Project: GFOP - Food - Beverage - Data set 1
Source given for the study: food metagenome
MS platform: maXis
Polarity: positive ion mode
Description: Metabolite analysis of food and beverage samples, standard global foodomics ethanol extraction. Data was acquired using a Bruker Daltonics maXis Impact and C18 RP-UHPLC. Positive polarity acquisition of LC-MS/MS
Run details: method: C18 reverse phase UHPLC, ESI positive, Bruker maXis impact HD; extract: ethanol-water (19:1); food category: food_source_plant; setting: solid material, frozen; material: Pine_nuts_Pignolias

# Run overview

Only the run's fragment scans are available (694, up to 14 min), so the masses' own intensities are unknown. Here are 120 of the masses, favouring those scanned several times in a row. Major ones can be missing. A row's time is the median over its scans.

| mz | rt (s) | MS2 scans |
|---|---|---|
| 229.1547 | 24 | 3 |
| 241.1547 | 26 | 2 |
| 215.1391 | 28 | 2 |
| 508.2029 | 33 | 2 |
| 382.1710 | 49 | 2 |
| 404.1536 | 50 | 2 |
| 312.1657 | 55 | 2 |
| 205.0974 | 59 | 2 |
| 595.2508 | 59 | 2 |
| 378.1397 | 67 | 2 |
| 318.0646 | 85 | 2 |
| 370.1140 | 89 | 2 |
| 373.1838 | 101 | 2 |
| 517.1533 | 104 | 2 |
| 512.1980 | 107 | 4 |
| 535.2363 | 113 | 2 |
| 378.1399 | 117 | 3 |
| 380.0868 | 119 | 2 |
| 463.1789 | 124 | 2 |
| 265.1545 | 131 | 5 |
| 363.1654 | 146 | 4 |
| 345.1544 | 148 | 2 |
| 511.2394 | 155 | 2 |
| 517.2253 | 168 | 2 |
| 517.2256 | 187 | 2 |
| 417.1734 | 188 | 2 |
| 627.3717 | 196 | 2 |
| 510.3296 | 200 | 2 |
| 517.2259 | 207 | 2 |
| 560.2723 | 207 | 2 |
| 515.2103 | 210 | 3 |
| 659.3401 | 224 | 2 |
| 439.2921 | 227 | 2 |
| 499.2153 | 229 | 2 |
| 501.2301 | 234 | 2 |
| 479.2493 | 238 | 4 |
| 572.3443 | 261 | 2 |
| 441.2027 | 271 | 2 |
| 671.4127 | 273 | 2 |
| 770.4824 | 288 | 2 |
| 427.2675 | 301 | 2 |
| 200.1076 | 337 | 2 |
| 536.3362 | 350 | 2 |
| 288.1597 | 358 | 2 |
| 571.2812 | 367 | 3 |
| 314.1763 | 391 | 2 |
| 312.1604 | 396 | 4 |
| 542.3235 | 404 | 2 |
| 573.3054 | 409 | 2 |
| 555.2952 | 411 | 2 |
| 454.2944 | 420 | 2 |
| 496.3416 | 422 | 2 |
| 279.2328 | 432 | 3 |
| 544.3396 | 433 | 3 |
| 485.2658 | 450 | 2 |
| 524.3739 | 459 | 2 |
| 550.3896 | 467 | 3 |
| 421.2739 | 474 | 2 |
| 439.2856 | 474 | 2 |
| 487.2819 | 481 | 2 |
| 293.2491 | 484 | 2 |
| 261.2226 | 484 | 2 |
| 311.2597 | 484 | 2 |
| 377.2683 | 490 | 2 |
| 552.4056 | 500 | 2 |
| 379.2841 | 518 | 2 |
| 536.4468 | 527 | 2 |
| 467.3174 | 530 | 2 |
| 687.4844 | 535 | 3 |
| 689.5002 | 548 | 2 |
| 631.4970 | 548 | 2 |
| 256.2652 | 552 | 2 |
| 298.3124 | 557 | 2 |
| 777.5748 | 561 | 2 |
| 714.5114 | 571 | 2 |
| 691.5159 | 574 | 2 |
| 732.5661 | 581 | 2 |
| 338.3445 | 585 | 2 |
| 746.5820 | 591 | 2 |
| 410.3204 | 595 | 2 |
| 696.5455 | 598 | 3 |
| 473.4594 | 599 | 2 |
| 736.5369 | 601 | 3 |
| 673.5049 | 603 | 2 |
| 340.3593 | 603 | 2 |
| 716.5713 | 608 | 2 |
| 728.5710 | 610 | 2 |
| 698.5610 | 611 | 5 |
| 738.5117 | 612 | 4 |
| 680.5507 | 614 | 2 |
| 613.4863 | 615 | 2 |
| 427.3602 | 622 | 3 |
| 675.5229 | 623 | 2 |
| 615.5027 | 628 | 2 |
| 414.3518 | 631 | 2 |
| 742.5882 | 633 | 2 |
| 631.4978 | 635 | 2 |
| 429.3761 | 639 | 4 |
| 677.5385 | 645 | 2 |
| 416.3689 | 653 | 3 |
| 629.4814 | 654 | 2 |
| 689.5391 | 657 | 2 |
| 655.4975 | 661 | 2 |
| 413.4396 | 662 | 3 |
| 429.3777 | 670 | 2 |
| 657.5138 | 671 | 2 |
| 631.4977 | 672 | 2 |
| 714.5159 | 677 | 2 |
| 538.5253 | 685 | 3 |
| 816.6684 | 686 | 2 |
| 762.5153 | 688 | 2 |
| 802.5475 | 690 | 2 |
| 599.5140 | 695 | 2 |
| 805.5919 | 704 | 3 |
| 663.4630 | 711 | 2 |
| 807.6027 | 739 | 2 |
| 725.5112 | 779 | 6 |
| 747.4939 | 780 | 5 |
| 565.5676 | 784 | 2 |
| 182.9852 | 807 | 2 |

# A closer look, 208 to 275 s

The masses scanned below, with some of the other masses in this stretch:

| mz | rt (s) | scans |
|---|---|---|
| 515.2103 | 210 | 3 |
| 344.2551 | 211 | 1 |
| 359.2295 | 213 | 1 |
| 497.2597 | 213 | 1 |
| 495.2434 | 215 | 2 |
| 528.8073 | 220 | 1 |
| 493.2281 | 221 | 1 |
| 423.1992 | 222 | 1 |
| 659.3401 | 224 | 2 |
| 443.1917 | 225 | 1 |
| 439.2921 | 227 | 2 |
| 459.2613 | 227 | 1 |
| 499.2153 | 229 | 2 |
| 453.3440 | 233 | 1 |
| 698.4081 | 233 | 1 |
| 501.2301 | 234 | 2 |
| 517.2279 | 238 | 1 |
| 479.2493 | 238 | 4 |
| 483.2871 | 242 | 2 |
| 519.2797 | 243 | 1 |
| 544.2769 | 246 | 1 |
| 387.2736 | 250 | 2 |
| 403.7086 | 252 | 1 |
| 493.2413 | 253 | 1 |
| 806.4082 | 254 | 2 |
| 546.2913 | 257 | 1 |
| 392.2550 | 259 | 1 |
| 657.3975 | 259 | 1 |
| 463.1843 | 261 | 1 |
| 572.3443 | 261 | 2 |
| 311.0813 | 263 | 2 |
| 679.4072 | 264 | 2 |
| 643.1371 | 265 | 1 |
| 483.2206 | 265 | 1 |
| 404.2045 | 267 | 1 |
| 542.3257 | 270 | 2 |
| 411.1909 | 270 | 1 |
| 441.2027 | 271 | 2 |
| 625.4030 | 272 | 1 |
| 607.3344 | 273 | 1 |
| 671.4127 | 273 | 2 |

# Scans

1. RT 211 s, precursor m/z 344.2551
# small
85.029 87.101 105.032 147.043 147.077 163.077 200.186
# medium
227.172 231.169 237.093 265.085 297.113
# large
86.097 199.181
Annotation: C17H34N3O4+; most likely C17H33N3O4 as [M+H]+. No structure assigned.
Ranked candidates for C17H33N3O4 [M+H]+: Ile-Ile-Val, CCC(C)C(N)C(=O)NC(C(=O)NC(C(=O)O)C(C)C)C(C)CC: 0.18 | Leu-Ile-Val, CCC(C)C(NC(=O)C(N)CC(C)C)C(=O)NC(C(=O)O)C(C)C: 0.07 | Ile-Leu-Val, CCC(C)C(N)C(=O)NC(CC(C)C)C(=O)NC(C(=O)O)C(C)C: 0.07 | Leu-Leu-Val, CC(C)CC(N)C(=O)NC(CC(C)C)C(=O)NC(C(=O)O)C(C)C: 0.05 | something else: 0.63
Fragment ions: 199.181 C11H23N2O+ | 163.077 C10H11O2+ | 147.077 C5H11N2O3+ | 86.097 C5H12N+

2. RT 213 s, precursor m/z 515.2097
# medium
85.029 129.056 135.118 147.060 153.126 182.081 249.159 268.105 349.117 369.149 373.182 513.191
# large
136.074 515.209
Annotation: Mass differences fit C6H10O4 to 369.149. Low-mass fragments fit 135.118 C10H15+, 85.029 C4H5O2+. No formula scored well. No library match.

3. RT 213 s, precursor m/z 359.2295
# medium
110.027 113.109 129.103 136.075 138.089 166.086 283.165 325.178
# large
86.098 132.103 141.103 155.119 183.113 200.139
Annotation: C16H31N4O5+; most likely C16H30N4O5 as [M+H]+. No structure assigned. Likely class: Polypeptides.
Fragment ions: 283.165 C14H23N2O4+ (loss of C2H8N2O) | 200.139 C9H18N3O2+ | 183.113 C9H15N2O2+ | 155.119 C8H15N2O+ | 141.103 C7H13N2O+ | 138.089 C6H10N4+• | 132.103 C6H14NO2+ | 129.103 C6H13N2O+ | 86.098 C5H12N+

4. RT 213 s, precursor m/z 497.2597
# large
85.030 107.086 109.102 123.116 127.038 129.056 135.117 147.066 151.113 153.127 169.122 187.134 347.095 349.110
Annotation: Best ion formula, uncertain: C22H41O12+.
Fragment ions: 187.134 C10H19O3+ | 169.122 C10H17O2+ | 153.127 C10H17O+ | 151.113 C10H15O+ | 147.066 C6H11O4+ | 135.117 C10H15+ | 129.056 C6H9O3+ | 123.116 C9H15+ | 109.102 C8H13+ | 107.086 C8H11+

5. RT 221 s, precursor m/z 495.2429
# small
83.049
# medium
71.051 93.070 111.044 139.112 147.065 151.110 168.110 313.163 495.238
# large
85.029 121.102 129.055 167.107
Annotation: Best ion formula, uncertain: C22H39O12+. A better scan would help confirm this.
Fragment ions: 167.107 C10H15O2+ | 147.065 C6H11O4+ | 139.112 C9H15O+ | 129.055 C6H9O3+ | 121.102 C9H13+ | 111.044 C6H7O2+ | 93.070 C7H9+ | 85.029 C4H5O2+ | 83.049 C5H7O+

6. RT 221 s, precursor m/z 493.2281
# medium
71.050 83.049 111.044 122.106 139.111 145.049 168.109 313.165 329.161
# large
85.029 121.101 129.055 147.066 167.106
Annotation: C22H37O12+; most likely C22H36O12 as [M+H]+. No structure assigned.
Fragment ions: 329.161 C16H25O7+ | 313.165 C16H25O6+ | 167.106 C10H15O2+ | 147.066 C6H11O4+ | 145.049 C6H9O4+ | 129.055 C6H9O3+ | 121.101 C9H13+ | 111.044 C6H7O2+ | 85.029 C4H5O2+ | 83.049 C5H7O+ | 71.050 C4H7O+

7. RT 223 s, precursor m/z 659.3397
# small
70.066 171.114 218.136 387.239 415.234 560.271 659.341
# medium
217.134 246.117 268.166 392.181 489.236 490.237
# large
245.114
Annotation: Likely CC(NC(=O)C(N)C(C)C)C(=O)N1CCCC1C(=O)NC(Cc1ccccc1)C(=O)N1CCCC1C(=O)NC(CCC(=O)O)C(=O)O or a close isomer (C32H46N6O9, [M+H]+). Likely class: Carboxylic acids and derivatives.
Fragment ions: 659.341 C32H47N6O9+ (precursor) | 489.236 C24H33N4O7+ | 268.166 C13H22N3O3+ | 217.134 C13H17N2O+

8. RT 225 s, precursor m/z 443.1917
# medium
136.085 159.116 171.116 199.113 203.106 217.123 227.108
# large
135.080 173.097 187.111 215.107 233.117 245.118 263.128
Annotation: C21H31O10+; most likely C21H30O10 as [M+H]+. No structure assigned. Likely class: Prenol lipids.
Ranked candidates for C21H30O10 [M+H]+: CC(C=CC1(O)C(C)=CC(=O)CC1(C)COC1OC(CO)C(O)C(O)C1O)=CC(=O)O: 0.08 | CC(C=CC1(O)C(COC2OC(CO)C(O)C(O)C2O)=CC(=O)CC1(C)C)=CC(=O)O: 0.05 | something else: 0.87
Fragment ions: 263.128 C15H19O4+ | 245.118 C15H17O3+ | 233.117 C14H17O3+ | 227.108 C15H15O2+ | 217.123 C14H17O2+ | 215.107 C14H15O2+ | 203.106 C13H15O2+ | 199.113 C14H15O+ | 187.111 C13H15O+ | 173.097 C12H13O+ | 171.116 C13H15+ | 159.116 C12H15+ | 135.080 C9H11O+

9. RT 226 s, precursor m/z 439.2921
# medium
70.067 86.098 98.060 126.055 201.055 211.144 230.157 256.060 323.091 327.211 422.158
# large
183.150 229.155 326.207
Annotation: C22H39N4O5+; most likely C22H38N4O5 as [M+H]+. No structure assigned.
Ranked candidates for C22H38N4O5 [M+H]+: CC(C)CC(N)C(=O)N1CCCC1C(=O)N1CCCC1C(=O)NC(CC(C)C)C(=O)O: 0.13 | CCC(C)C(N)C(=O)N1CCCC1C(=O)N1CCCC1C(=O)NC(CC(C)C)C(=O)O (in silico): 0.06 | CCC(C)C(N)C(=O)N1CCCC1C(=O)N1CCCC1C(=O)NC(C(=O)O)C(C)CC (in silico): 0.05 | CCC(C)C(NC(=O)C1CCCN1C(=O)C1CCCN1C(=O)C(N)CC(C)C)C(=O)O (in silico): 0.04 | something else: 0.72
Fragment ions: 326.207 C16H28N3O4+ | 229.155 C11H21N2O3+ | 211.144 C11H19N2O2+ | 201.055 C12H9O3+ | 183.150 C10H19N2O+ | 126.055 C6H8NO2+ | 98.060 C5H8NO+ | 86.098 C5H12N+ | 70.067 C4H8N+

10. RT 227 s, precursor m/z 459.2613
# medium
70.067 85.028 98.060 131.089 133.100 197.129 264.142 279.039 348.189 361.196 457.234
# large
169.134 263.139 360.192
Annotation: C24H35N4O5+; most likely C24H34N4O5 as [M+H]+. No structure assigned. Likely class: Polypeptides.
Ranked candidates for C24H34N4O5 [M+H]+: CC(C)C(N)C(=O)N1CCCC1C(=O)N1CCCC1C(=O)NC(Cc1ccccc1)C(=O)O (in silico): 0.23 | something else: 0.77
Fragment ions: 360.192 C19H26N3O4+ (loss of C5H9NO) | 263.139 C14H19N2O3+ | 197.129 C10H17N2O2+ | 169.134 C9H17N2O+ | 133.100 C10H13+ | 98.060 C5H8NO+ | 85.028 C4H5O2+

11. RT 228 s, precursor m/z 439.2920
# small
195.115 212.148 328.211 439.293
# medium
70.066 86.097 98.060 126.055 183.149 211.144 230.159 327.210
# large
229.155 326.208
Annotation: C22H39N4O5+; most likely C22H38N4O5 as [M+H]+. No structure assigned. Likely class: Polypeptides.
Ranked candidates for C22H38N4O5 [M+H]+: CC(C)CC(N)C(=O)N1CCCC1C(=O)N1CCCC1C(=O)NC(CC(C)C)C(=O)O: 0.13 | CCC(C)C(N)C(=O)N1CCCC1C(=O)N1CCCC1C(=O)NC(CC(C)C)C(=O)O (in silico): 0.06 | CCC(C)C(N)C(=O)N1CCCC1C(=O)N1CCCC1C(=O)NC(C(=O)O)C(C)CC (in silico): 0.05 | CCC(C)C(NC(=O)C1CCCN1C(=O)C1CCCN1C(=O)C(N)CC(C)C)C(=O)O (in silico): 0.04 | something else: 0.72
Fragment ions: 439.293 C22H39N4O5+ (precursor) | 326.208 C16H28N3O4+ | 229.155 C11H21N2O3+ | 211.144 C11H19N2O2+ | 183.149 C10H19N2O+ | 126.055 C6H8NO2+ | 98.060 C5H8NO+ | 86.097 C5H12N+ | 70.066 C4H8N+

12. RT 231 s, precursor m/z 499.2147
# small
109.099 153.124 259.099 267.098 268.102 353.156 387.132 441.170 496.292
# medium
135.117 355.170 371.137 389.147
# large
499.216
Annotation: Mass differences fit C6H10O4 to 353.156. No formula scored well. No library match.

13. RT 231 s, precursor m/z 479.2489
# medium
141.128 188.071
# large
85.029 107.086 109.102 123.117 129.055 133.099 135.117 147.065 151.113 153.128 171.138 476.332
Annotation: Ion formula C22H39O11+; adduct and structure open.
Fragment ions: 171.138 C10H19O2+ | 153.128 C10H17O+ | 151.113 C10H15O+ | 147.065 C6H11O4+ | 141.128 C9H17O+ | 135.117 C10H15+ | 129.055 C6H9O3+ | 123.117 C9H15+ | 109.102 C8H13+ | 107.086 C8H11+ | 85.029 C4H5O2+

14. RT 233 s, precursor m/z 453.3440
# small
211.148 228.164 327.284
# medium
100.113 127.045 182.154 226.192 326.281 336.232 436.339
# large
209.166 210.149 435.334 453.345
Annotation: Ion formula C24H45N4O4+; adduct and structure open. Likely class: Lactams.
Fragment ions: 453.345 C24H45N4O4+ (precursor) | 435.334 C24H43N4O3+ (loss of H2O) | 326.281 C18H36N3O2+ | 226.192 C12H24N3O+ | 211.148 C16H19+ | 210.149 C12H20NO2+ | 209.166 C12H21N2O+ | 182.154 C11H20NO+ | 100.113 C6H14N+

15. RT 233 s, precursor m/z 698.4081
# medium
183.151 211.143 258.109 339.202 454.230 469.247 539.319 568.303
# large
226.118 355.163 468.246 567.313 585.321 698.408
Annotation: C32H56N7O10+; most likely C32H55N7O10 as [M+H]+. No structure assigned. Likely class: Carboxylic acids and derivatives. A better scan would help confirm this.
Fragment ions: 698.408 C32H56N7O10+ (precursor) | 585.321 C30H43N5O7+• | 567.313 C26H43N6O8+ | 469.247 C24H37O9+ | 468.246 C21H34N5O7+ | 211.143 C9H17N5O+• | 183.151 C10H19N2O+

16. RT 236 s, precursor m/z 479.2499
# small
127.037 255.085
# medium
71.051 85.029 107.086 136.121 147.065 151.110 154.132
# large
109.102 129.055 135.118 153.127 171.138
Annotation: Ion formula C22H39O11+; adduct and structure open.
Fragment ions: 255.085 C12H15O6+ | 171.138 C10H19O2+ | 153.127 C10H17O+ | 147.065 C6H11O4+ | 135.118 C10H15+ | 129.055 C6H9O3+ | 109.102 C8H13+ | 107.086 C8H11+ | 85.029 C4H5O2+

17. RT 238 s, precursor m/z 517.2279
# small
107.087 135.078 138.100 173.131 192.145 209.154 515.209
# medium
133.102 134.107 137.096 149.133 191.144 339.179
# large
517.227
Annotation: C24H37O12+; most likely C24H36O12 as [M+H]+. No structure assigned. Likely class: Fatty Acyls.
Fragment ions: 517.227 C24H37O12+ (precursor) | 339.179 C18H27O6+ | 209.154 C13H21O2+ | 191.144 C13H19O+ | 149.133 C11H17+ | 137.096 C9H13O+ | 133.102 C10H13+ | 107.087 C8H11+

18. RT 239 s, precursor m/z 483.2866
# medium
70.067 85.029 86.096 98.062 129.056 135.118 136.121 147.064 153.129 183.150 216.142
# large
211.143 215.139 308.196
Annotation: Low-mass fragments fit 135.118 C10H15+, 86.096 C5H12N+, 85.029 C4H5O2+, 70.067 C4H8N+. Often a marker: 70.067 (proline immonium); isomers are possible. No formula scored well. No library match.

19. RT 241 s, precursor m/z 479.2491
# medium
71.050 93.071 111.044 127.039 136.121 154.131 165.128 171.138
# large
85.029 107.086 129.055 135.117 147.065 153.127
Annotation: C22H39O11+; most likely C22H38O11 as [M+H]+. No structure assigned.
Fragment ions: 171.138 C10H19O2+ | 165.128 C11H17O+ | 153.127 C10H17O+ | 147.065 C6H11O4+ | 135.117 C10H15+ | 129.055 C6H9O3+ | 127.039 C6H7O3+ | 111.044 C6H7O2+ | 107.086 C8H11+ | 93.071 C7H9+ | 85.029 C4H5O2+ | 71.050 C4H7O+

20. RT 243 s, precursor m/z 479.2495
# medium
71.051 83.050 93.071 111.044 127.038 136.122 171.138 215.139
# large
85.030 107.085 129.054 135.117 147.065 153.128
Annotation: C22H39O11+; most likely C22H38O11 as [M+H]+. No structure assigned.
Fragment ions: 171.138 C10H19O2+ | 153.128 C10H17O+ | 147.065 C6H11O4+ | 135.117 C10H15+ | 129.054 C6H9O3+ | 111.044 C6H7O2+ | 107.085 C8H11+ | 93.071 C7H9+ | 85.030 C4H5O2+ | 83.050 C5H7O+

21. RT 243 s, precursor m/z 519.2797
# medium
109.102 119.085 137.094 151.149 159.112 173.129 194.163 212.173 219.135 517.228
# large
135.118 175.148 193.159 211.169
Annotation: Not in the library, but it fragments like 2-Cyclohexen-1-one, 3,5,5-trimethyl-4-[3-[(6-O-beta-D-xylopyranosyl-beta-D-glucopyranosyl)oxy]butyl]- (CC1=C(CCC(C)OC2OC(COC3OCC(O)C(O)C3O)C(O)C(O)C2O)C(C)(C)CC(=O)C1) offset by +14.0157 = +CH2. Ion C25H43O11+, neutral C25H42O11. Probably one more CH2 (methylated form or homolog); the site is not known. The formula is firmer than the structure.
Fragment ions: 211.169 C13H23O2+ | 193.159 C13H21O+ | 175.148 C13H19+ | 151.149 C11H19+ | 135.118 C10H15+ | 109.102 C8H13+

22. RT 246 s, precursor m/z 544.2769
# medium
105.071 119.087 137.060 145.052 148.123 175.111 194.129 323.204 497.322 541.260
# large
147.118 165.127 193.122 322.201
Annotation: Best ion formula, uncertain: C26H42NO11+.
Fragment ions: 322.201 C18H28NO4+ | 194.129 C12H18O2+• | 193.122 C12H17O2+ | 175.111 C12H15O+ | 165.127 C11H17O+ | 147.118 C11H15+ | 145.052 C9H7NO+• | 137.060 C8H9O2+ | 119.087 C9H11+ | 105.071 C8H9+

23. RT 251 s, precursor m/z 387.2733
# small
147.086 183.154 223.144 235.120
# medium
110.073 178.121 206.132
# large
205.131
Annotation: Ion formula C20H36N4NaO2+; adduct and structure open.
Fragment ions: 223.144 C12H19N2O2+ | 205.131 C10H18N2NaO+ | 178.121 C9H17NNaO+

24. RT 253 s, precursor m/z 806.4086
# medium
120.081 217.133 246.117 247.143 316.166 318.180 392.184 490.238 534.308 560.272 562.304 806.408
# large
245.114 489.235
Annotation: Tentatively CC(NC(=O)C(NC(=O)C(N)Cc1ccccc1)C(C)C)C(=O)N1CCCC1C(=O)NC(Cc1ccccc1)C(=O)N1CCCC1C(=O)NC(CCC(=O)O)C(=O)O or a related isomer (C41H55N7O10, [M+H]+). Likely class: Carboxylic acids and derivatives. A better scan would help confirm this.
Fragment ions: 806.408 C41H56N7O10+ (precursor) | 316.166 C17H22N3O3+ | 217.133 C13H17N2O+ | 120.081 C8H10N+

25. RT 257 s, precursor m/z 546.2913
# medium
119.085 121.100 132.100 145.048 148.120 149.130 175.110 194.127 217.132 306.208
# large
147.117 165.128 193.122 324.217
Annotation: C26H44NO11+; most likely C26H43NO11 as [M+H]+. No structure assigned.
Fragment ions: 324.217 C18H30NO4+ | 306.208 C18H28NO3+ | 193.122 C12H17O2+ | 165.128 C11H17O+ | 147.117 C11H15+ | 119.085 C9H11+

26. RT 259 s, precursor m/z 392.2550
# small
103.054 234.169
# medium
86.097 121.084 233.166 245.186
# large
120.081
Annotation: Tentatively Phe-Leu-Ile, CCC(C)C(NC(=O)C(CC(C)C)NC(=O)C(N)Cc1ccccc1)C(=O)O or a related isomer (C21H33N3O4, [M+H]+). Likely class: Polypeptides.
Fragment ions: 245.186 C12H25N2O3+ | 233.166 C14H21N2O+ | 120.081 C8H10N+ | 86.097 C5H12N+

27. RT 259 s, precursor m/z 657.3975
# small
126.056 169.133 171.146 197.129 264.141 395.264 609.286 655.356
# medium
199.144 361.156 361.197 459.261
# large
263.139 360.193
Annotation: Likely CC(C)C(N)C(=O)NC(C(=O)NC(C(=O)N1CCCC1C(=O)N1CCCC1C(=O)NC(Cc1ccccc1)C(=O)O)C(C)C)C(C)C or a close isomer (C34H52N6O7, [M+H]+).
Fragment ions: 361.156 C22H21N2O3+ | 360.193 C19H26N3O4+ | 263.139 C14H19N2O3+ | 199.144 C10H19N2O2+

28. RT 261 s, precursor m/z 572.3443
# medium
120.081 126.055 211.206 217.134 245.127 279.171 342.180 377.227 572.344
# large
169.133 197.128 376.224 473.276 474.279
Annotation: Tentatively CC(C)CC(NC(=O)C(Cc1ccccc1)NC(=O)C1CCCN1C(=O)C1CCCN1C(=O)C(N)C(C)C)C(=O)O or a related isomer (C30H45N5O6, [M+H]+). Likely class: Polypeptides.
Fragment ions: 572.344 C30H46N5O6+ (precursor) | 473.276 C25H37N4O5+ (loss of C5H9NO) | 376.224 C20H30N3O4+ | 279.171 C15H23N2O3+ | 217.134 C13H17N2O+ | 211.206 C14H27O+ | 197.128 C10H17N2O2+ | 169.133 C9H17N2O+ | 126.055 C6H8NO2+ | 120.081 C8H10N+

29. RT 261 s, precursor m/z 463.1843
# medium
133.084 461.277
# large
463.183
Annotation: Ion formula C24H28N2NaO6+; adduct and structure open. Another ion of the same compound would help confirm this.

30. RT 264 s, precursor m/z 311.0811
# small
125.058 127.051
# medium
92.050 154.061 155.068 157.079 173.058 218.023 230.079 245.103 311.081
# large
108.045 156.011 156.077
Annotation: [M+H]+ of C12H14N4O4S, probably Sulfadimethoxine, COc1cc(NS(=O)(=O)c2ccc(N)cc2)nc(OC)n1. Likely class: Benzene and substituted derivatives.
Ranked candidates for C12H14N4O4S [M+H]+: Sulfadimethoxine, COc1cc(NS(=O)(=O)c2ccc(N)cc2)nc(OC)n1: 0.79 | sulphamoprine, COc1cc(OC)nc(NS(=O)(=O)c2ccc(N)cc2)n1: 0.09 | Sulfadoxine, COc1ncnc(NS(=O)(=O)c2ccc(N)cc2)c1OC: 0.05 | something else: 0.07
Fragment ions: 311.081 C12H15N4O4S+ (precursor) | 245.103 C12H13N4O2+ (loss of H2O2S) | 218.023 C6H8N3O4S+ (loss of C6H7N) | 156.077 C6H10N3O2+ | 156.011 C6H6NO2S+ | 154.061 C6H8N3O2+ | 108.045 C6H6NO+ | 92.050 C6H6N+

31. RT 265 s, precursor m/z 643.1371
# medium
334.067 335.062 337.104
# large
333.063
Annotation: Comes out with scan 30, and together they fit one molecule, C12H14N4O4S, as [M+H]+ there and [2M+Na]+ here. So this ion is probably C24H28N8NaO8S2+.

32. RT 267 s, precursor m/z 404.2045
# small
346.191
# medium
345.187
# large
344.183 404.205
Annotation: Best ion formula, uncertain: C20H31NNaO6+.
Fragment ions: 404.205 C20H31NNaO6+ (precursor) | 344.183 C18H27NNaO4+ (loss of C2H4O2)

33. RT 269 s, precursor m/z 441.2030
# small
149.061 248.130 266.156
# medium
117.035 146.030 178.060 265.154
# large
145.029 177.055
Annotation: [M+H]+ of Diferuloyl putrescine (C24H28N2O6); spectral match. COc1cc(C=CC(=O)NCCCCNC(=O)C=Cc2ccc(O)c(OC)c2)ccc1O.
Fragment ions: 265.154 C14H21N2O3+ | 248.130 C14H18NO3+ | 177.055 C10H9O3+ feruloyl acylium | 149.061 C9H9O2+ | 145.029 C9H5O2+

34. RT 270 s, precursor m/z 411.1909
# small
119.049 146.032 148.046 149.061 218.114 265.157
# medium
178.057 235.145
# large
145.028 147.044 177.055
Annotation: [M+H]+ of C23H26N2O5, probably COc1cc(C=CC(=O)NCCCCNC(=O)C=Cc2ccc(O)cc2)ccc1O. Likely class: Cinnamic acids and derivatives.
Ranked candidates for C23H26N2O5 [M+H]+: COc1cc(C=CC(=O)NCCCCNC(=O)C=Cc2ccc(O)cc2)ccc1O: 0.72 | Coumaroyl feruloylputrescine, COc1cc(C=CC(=O)N(CCCCN)C(=O)C=Cc2ccc(O)cc2)ccc1O: 0.04 | something else: 0.24
Fragment ions: 235.145 C13H19N2O2+ | 177.055 C10H9O3+ feruloyl acylium | 147.044 C9H7O2+ coumaroyl acylium | 145.028 C9H5O2+

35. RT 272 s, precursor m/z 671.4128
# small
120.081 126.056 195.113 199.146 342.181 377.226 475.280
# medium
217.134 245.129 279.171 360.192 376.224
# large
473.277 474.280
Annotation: Tentatively CC(C)CC(NC(=O)C(Cc1ccccc1)NC(=O)C1CCCN1C(=O)C1CCCN1C(=O)C(NC(=O)C(N)C(C)C)C(C)C)C(=O)O or a related isomer (C35H54N6O7, [M+H]+). Likely class: Polypeptides.
Fragment ions: 376.224 C20H30N3O4+ | 360.192 C19H26N3O4+ | 279.171 C15H23N2O3+ | 245.129 C14H17N2O2+ | 217.134 C13H17N2O+

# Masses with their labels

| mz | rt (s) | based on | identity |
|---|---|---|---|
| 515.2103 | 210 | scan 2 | unassigned |
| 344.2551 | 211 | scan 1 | probably C17H33N3O4 [M+H]+ |
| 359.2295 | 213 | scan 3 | probably C16H30N4O5 [M+H]+ |
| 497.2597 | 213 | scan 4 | tentatively C22H41O12+ |
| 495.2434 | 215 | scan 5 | tentatively C22H39O12+ |
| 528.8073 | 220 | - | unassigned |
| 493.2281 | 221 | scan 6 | probably C22H36O12 [M+H]+ |
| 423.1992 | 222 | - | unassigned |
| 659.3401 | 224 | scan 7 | likely CC(NC(=O)C(N)C(C)C)C(=O)N1CCCC1C(=O)NC(Cc1ccccc1)C(=O)N1CCCC1C(=O)NC(CCC(=O)O)C(=O)O or an isomer, C32H46N6O9 [M+H]+ |
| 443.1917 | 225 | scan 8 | probably C21H30O10 [M+H]+ |
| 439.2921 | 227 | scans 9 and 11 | probably C22H38N4O5 [M+H]+ |
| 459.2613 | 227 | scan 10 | probably C24H34N4O5 [M+H]+ |
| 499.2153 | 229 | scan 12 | unassigned |
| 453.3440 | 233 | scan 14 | C24H45N4O4+ |
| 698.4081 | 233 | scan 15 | probably C32H55N7O10 [M+H]+ |
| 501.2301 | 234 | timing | probably [M+Na]+ of the molecule that gives 479.2493 (C22H38O11) |
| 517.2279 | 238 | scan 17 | probably C24H36O12 [M+H]+ |
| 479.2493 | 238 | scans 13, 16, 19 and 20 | probably C22H38O11 [M+H]+ |
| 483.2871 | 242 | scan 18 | unassigned |
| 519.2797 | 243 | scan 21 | C25H43O11+ |
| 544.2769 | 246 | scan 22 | tentatively C26H42NO11+ |
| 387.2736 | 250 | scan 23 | C20H36N4NaO2+ |
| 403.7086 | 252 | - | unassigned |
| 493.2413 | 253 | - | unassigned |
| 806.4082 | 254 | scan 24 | tentatively CC(NC(=O)C(NC(=O)C(N)Cc1ccccc1)C(C)C)C(=O)N1CCCC1C(=O)NC(Cc1ccccc1)C(=O)N1CCCC1C(=O)NC(CCC(=O)O)C(=O)O or an isomer, C41H55N7O10 [M+H]+ |
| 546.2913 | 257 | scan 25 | probably C26H43NO11 [M+H]+ |
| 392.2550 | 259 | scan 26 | tentatively Phe-Leu-Ile or an isomer, C21H33N3O4 [M+H]+ |
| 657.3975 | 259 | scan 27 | likely CC(C)C(N)C(=O)NC(C(=O)NC(C(=O)N1CCCC1C(=O)N1CCCC1C(=O)NC(Cc1ccccc1)C(=O)O)C(C)C)C(C)C or an isomer, C34H52N6O7 [M+H]+ |
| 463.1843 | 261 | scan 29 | probably C24H28N2NaO6+ |
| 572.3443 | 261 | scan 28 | tentatively CC(C)CC(NC(=O)C(Cc1ccccc1)NC(=O)C1CCCN1C(=O)C1CCCN1C(=O)C(N)C(C)C)C(=O)O or an isomer, C30H45N5O6 [M+H]+ |
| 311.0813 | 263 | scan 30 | likely Sulfadimethoxine, C12H14N4O4S [M+H]+, often an added standard |
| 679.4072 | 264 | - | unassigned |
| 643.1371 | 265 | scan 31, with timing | probably [2M+Na]+ of the molecule that gives 311.0813 (likely Sulfadimethoxine), often an added standard |
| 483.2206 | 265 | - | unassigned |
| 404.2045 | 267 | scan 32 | tentatively C20H31NNaO6+ |
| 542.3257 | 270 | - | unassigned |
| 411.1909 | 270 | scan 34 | likely COc1cc(C=CC(=O)NCCCCNC(=O)C=Cc2ccc(O)cc2)ccc1O, C23H26N2O5 [M+H]+ |
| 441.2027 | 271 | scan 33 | putatively Diferuloyl putrescine, C24H28N2O6 [M+H]+ |
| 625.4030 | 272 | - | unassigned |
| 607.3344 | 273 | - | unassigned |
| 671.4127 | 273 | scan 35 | tentatively CC(C)CC(NC(=O)C(Cc1ccccc1)NC(=O)C1CCCN1C(=O)C1CCCN1C(=O)C(NC(=O)C(N)C(C)C)C(C)C)C(=O)O or an isomer, C35H54N6O7 [M+H]+ |

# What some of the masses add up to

- At 238 s, 2 masses probably come from one molecule, C22H38O11: 479.2493 [M+H]+ and 501.2301 [M+Na]+.
- At 263 s, 2 masses probably come from one molecule, likely Sulfadimethoxine (C12H14N4O4S), often an added standard: 311.0813 [M+H]+ and 643.1371 [2M+Na]+.